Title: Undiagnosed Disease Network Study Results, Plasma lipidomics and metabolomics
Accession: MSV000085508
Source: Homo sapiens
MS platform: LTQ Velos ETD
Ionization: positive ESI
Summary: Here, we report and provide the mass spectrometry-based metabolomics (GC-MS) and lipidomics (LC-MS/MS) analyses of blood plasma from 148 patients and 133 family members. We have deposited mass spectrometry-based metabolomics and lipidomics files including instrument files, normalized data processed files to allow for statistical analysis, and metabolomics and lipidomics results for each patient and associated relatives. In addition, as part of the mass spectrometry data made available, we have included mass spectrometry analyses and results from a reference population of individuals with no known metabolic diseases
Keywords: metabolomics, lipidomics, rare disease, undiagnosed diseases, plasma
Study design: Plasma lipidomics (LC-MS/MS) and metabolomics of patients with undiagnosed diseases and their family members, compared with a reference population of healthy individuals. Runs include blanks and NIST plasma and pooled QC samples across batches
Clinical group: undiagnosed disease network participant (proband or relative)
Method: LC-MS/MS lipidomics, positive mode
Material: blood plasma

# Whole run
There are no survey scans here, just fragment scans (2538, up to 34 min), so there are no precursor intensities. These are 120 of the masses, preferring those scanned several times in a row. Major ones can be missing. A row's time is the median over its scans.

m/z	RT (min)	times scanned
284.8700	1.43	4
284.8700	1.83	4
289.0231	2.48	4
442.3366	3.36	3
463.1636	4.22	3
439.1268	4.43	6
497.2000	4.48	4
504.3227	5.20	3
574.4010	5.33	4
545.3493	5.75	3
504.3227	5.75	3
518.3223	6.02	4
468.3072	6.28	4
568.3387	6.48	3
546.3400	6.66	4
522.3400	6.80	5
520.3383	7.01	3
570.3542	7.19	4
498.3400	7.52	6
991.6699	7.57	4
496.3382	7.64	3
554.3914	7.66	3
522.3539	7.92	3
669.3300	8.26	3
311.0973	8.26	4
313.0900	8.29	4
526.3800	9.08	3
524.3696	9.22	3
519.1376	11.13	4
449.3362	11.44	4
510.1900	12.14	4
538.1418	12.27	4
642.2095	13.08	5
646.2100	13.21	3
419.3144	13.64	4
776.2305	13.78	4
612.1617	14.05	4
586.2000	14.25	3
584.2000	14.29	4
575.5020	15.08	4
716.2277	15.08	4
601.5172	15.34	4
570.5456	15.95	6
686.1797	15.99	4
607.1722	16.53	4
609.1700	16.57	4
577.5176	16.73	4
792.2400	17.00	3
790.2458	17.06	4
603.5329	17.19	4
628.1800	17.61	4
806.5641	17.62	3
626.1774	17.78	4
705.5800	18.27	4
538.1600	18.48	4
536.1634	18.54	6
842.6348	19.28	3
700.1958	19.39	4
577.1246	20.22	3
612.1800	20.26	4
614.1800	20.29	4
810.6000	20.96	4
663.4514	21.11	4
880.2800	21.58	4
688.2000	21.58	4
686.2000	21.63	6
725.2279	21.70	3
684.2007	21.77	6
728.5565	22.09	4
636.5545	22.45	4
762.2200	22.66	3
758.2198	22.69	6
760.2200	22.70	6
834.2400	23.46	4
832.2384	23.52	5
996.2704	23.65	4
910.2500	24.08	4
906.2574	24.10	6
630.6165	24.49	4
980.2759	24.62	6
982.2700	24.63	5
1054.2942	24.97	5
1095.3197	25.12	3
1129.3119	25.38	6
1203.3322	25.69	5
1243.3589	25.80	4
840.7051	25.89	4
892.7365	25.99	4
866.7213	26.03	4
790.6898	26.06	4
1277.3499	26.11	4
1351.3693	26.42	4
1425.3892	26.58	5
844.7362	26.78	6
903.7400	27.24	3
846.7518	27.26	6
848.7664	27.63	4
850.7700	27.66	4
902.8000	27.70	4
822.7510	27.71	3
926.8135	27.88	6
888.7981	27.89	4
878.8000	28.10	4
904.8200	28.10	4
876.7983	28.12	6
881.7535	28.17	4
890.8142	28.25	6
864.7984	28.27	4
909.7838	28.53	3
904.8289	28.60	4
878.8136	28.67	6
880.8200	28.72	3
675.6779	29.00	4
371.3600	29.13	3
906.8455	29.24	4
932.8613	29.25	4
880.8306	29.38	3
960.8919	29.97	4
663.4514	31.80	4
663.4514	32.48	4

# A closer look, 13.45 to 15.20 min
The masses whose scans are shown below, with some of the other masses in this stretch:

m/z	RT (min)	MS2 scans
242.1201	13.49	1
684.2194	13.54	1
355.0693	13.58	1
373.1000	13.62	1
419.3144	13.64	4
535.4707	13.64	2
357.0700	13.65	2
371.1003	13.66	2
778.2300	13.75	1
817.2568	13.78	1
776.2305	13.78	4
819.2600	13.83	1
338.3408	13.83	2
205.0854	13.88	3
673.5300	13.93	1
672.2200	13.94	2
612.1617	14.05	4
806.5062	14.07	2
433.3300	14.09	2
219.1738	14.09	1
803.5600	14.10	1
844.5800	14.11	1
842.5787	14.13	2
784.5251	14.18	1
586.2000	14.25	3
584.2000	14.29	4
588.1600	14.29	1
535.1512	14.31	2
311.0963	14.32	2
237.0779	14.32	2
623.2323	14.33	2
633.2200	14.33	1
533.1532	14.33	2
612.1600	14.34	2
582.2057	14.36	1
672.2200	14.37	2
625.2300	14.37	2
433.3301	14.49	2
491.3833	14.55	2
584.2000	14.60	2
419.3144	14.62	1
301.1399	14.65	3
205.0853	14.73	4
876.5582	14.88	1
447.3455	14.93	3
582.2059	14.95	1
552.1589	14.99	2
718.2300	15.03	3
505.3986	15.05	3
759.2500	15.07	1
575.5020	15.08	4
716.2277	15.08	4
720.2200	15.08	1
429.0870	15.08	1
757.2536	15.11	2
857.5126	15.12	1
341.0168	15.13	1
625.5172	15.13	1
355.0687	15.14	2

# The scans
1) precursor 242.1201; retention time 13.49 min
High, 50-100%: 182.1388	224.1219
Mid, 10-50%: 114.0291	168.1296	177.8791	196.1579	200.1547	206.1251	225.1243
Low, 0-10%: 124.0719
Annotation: Tentative composition C12H20NO2S+. A better scan would help confirm this. Some main peaks are unassigned, so the spectrum may be mixed.

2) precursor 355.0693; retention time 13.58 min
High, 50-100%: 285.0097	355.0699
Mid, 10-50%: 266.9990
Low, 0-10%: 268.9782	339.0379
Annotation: Likely siloxane background ion. Estimated probability 0.95.

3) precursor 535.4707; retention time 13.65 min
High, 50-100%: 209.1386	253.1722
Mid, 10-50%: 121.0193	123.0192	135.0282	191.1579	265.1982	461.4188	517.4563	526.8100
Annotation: Tentative composition C34H63O4+. A better scan would help confirm this. Some main peaks are unassigned, so the spectrum may be mixed.

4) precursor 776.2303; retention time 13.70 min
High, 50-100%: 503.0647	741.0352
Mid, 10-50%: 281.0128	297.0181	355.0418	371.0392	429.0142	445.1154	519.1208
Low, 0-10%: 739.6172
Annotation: Likely siloxane background ion. A better scan would help confirm this. Estimated probability 0.93.

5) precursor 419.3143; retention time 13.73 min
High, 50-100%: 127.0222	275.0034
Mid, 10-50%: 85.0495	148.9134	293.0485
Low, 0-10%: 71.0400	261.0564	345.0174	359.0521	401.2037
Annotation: Tentative composition C26H43O4+. A better scan would help confirm this. Some main peaks are unassigned, so the spectrum may be mixed.

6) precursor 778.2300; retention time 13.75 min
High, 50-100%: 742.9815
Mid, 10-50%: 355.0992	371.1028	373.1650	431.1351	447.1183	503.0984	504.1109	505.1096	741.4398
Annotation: Likely siloxane background ion. A better scan would help confirm this. Estimated probability 0.93.

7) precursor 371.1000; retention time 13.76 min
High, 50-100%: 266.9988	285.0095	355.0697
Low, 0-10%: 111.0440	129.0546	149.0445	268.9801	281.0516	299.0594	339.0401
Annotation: Likely siloxane background ion. A better scan would help confirm this. Estimated probability 0.93.

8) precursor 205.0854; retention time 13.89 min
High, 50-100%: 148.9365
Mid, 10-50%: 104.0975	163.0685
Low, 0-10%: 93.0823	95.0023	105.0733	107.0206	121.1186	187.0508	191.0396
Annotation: The ion is C12H13O3+. A better scan would help confirm this. Some main peaks are unassigned, so the spectrum may be mixed.

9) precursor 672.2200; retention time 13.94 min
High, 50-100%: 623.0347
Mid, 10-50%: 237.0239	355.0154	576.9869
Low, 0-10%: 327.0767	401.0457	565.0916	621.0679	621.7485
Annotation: Likely siloxane background ion. A better scan would help confirm this. Estimated probability 0.93.

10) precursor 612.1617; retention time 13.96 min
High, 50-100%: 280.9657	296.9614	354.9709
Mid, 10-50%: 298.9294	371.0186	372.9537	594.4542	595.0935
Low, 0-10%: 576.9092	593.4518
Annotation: Likely siloxane background ion. A better scan would help confirm this. Estimated probability 0.93.

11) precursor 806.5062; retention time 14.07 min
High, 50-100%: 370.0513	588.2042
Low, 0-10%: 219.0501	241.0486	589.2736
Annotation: Tentative composition C48H69N3NaO6+. A better scan would help confirm this.

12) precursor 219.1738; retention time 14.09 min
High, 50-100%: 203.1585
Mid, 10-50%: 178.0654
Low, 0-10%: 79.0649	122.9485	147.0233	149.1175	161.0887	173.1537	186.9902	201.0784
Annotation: Tentative composition C15H23O+. A better scan would help confirm this. Some main peaks are unassigned, so the spectrum may be mixed.

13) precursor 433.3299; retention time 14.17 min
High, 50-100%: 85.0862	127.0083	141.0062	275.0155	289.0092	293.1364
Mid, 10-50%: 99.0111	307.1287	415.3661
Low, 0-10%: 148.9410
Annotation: Tentative composition C27H45O4+. A better scan would help confirm this. Some main peaks are unassigned, so the spectrum may be mixed.

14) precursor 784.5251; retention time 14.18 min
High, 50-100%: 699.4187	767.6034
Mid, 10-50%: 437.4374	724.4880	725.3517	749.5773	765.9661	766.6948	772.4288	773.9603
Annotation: Tentative composition C48H70N3O6+. This ion alone may not settle the call.

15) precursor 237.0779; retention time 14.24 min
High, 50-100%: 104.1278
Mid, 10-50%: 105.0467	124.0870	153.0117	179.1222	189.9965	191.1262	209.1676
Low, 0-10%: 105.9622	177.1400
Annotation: Tentative composition C12H14ClN2O+. A better scan would help confirm this. Some main peaks are unassigned, so the spectrum may be mixed.

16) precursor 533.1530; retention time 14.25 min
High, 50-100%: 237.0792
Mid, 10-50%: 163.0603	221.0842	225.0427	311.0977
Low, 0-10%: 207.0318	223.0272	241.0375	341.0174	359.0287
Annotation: Ranked ion formulas (unconfirmed): C20H29N4O11S+, score 0.31.

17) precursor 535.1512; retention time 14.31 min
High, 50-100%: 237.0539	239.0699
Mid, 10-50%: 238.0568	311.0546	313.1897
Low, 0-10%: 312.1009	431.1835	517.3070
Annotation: Ranked ion formulas (unconfirmed): C20H31N4O9S2+, score 0.11.

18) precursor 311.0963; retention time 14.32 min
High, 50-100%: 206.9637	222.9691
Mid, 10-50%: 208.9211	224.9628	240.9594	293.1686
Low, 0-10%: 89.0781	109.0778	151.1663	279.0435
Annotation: Likely siloxane background ion. A better scan would help confirm this. Estimated probability 0.93.

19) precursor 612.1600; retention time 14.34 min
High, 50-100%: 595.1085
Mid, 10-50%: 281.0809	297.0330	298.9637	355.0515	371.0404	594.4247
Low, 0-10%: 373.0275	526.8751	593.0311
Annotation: Likely siloxane background ion. A better scan would help confirm this. Estimated probability 0.93.

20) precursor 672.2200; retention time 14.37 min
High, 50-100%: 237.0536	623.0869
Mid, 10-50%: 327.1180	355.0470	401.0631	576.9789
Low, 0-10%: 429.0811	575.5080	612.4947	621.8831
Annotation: Likely siloxane background ion. A better scan would help confirm this. Estimated probability 0.93.

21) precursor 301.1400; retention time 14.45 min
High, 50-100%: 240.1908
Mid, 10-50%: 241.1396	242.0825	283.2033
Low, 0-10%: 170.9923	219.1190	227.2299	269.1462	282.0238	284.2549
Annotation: The ion is C16H22NaO4+. This ion alone may not settle the call.

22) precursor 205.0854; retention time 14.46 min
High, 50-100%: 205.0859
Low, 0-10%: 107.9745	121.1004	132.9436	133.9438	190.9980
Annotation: Tentative composition C12H13O3+. A better scan would help confirm this.

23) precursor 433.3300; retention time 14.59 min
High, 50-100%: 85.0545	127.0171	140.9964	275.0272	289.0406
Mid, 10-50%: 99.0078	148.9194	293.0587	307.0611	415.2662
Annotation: Tentative composition C27H45O4+. Some main peaks are unassigned, so the spectrum may be mixed.

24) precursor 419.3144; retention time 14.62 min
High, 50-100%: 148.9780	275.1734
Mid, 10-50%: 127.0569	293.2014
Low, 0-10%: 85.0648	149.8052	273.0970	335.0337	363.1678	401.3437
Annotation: Tentative composition C26H43O4+. A better scan would help confirm this. Some main peaks are unassigned, so the spectrum may be mixed.

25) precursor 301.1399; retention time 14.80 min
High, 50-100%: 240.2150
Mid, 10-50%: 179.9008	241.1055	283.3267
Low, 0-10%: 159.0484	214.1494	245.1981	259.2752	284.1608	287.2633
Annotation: The ion is C16H22NaO4+. This ion alone may not settle the call.

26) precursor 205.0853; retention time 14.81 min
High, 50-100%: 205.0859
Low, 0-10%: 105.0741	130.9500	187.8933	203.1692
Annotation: Tentative composition C12H13O3+. A better scan would help confirm this.

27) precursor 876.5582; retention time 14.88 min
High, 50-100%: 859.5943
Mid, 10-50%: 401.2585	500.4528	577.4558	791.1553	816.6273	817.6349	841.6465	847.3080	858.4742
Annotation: Tentative composition C45H83NO13P+. A better scan would help confirm this. Some main peaks are unassigned, so the spectrum may be mixed.

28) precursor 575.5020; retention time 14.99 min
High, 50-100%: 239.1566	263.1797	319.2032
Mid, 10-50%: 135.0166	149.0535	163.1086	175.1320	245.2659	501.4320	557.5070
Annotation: Tentative composition C37H67O4+.

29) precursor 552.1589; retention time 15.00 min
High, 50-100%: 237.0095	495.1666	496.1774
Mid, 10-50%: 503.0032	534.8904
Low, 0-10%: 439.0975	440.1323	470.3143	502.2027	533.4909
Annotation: Likely siloxane background ion. A better scan would help confirm this. Estimated probability 0.93.

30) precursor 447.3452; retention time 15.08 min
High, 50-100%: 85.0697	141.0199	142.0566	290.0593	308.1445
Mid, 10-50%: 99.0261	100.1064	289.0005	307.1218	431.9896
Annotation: Tentative composition C28H47O4+. A better scan would help confirm this. Some main peaks are unassigned, so the spectrum may be mixed.

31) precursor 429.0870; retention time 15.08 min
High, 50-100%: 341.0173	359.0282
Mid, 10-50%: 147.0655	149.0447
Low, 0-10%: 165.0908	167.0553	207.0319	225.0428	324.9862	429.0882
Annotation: Likely siloxane background ion. Estimated probability 0.95.

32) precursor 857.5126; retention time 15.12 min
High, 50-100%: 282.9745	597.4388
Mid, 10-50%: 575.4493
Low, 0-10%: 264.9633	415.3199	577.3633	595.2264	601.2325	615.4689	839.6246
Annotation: The ion is C43H79NaO13P+. Estimated probability 0.96. Class: Glycerophospholipids. A better scan would help confirm this.
Fragment ions: 597.4388 C36H63NaO3P+; 575.4493 C32H63O8+

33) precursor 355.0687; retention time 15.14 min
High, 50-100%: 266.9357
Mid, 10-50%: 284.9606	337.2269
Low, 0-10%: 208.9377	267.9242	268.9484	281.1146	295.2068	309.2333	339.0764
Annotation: Likely inorganic or metal-containing ion. Estimated probability 0.80.

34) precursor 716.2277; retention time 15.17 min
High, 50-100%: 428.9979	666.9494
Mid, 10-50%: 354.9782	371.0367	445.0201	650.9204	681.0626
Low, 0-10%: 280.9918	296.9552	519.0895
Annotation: Likely siloxane background ion. A better scan would help confirm this. Estimated probability 0.93.

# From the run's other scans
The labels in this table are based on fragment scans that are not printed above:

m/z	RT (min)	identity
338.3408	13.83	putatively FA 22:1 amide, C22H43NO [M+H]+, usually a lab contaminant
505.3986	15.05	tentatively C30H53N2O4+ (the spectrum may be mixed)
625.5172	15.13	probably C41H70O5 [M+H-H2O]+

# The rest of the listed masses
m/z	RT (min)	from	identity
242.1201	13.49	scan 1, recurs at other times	tentatively C12H20NO2S+ (the spectrum may be mixed) (perhaps background, or a peak's tail)
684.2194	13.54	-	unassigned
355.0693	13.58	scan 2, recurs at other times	probably a siloxane background ion (perhaps background, or a peak's tail)
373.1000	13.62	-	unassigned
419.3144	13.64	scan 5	tentatively C26H43O4+ (the spectrum may be mixed)
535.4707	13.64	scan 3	tentatively C34H63O4+ (the spectrum may be mixed)
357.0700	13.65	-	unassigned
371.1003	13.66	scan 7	probably a siloxane background ion
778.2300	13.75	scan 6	probably a siloxane background ion
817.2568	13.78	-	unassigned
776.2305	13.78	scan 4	probably a siloxane background ion
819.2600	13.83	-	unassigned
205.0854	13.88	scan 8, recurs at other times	probably C12H13O3+ (the spectrum may be mixed) (perhaps background, or a peak's tail)
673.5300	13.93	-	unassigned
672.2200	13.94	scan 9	probably a siloxane background ion
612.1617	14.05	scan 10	probably a siloxane background ion
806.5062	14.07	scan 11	tentatively C48H69N3NaO6+
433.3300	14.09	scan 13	tentatively C27H45O4+ (the spectrum may be mixed)
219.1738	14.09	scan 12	tentatively C15H23O+ (the spectrum may be mixed)
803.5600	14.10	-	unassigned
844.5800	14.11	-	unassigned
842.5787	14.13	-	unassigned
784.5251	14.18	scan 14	tentatively C48H70N3O6+
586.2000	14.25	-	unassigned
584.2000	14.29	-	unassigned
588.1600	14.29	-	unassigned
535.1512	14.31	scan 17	unassigned
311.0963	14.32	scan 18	probably a siloxane background ion
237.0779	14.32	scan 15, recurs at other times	tentatively C12H14ClN2O+ (the spectrum may be mixed) (perhaps background, or a peak's tail)
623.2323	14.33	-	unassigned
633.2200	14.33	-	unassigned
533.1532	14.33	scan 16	unassigned
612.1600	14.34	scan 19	probably a siloxane background ion
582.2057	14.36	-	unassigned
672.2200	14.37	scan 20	probably a siloxane background ion
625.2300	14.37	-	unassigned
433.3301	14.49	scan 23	tentatively C27H45O4+ (the spectrum may be mixed)
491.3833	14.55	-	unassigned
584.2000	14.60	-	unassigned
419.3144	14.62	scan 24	tentatively C26H43O4+ (the spectrum may be mixed)
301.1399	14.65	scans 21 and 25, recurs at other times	probably C16H22NaO4+ (perhaps background, or a peak's tail)
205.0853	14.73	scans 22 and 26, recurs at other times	tentatively C12H13O3+ (perhaps background, or a peak's tail)
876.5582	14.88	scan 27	tentatively C45H83NO13P+ (the spectrum may be mixed)
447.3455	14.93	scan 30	tentatively C28H47O4+ (the spectrum may be mixed)
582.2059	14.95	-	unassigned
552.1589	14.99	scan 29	probably a siloxane background ion
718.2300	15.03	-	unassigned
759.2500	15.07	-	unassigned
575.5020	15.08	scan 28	tentatively C37H67O4+
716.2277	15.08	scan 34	probably a siloxane background ion
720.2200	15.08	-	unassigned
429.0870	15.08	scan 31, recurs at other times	probably a siloxane background ion (perhaps background, or a peak's tail)
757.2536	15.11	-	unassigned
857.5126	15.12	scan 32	probably C43H79NaO13P+
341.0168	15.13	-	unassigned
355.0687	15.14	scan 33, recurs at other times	probably an inorganic or metal-containing ion (perhaps background, or a peak's tail)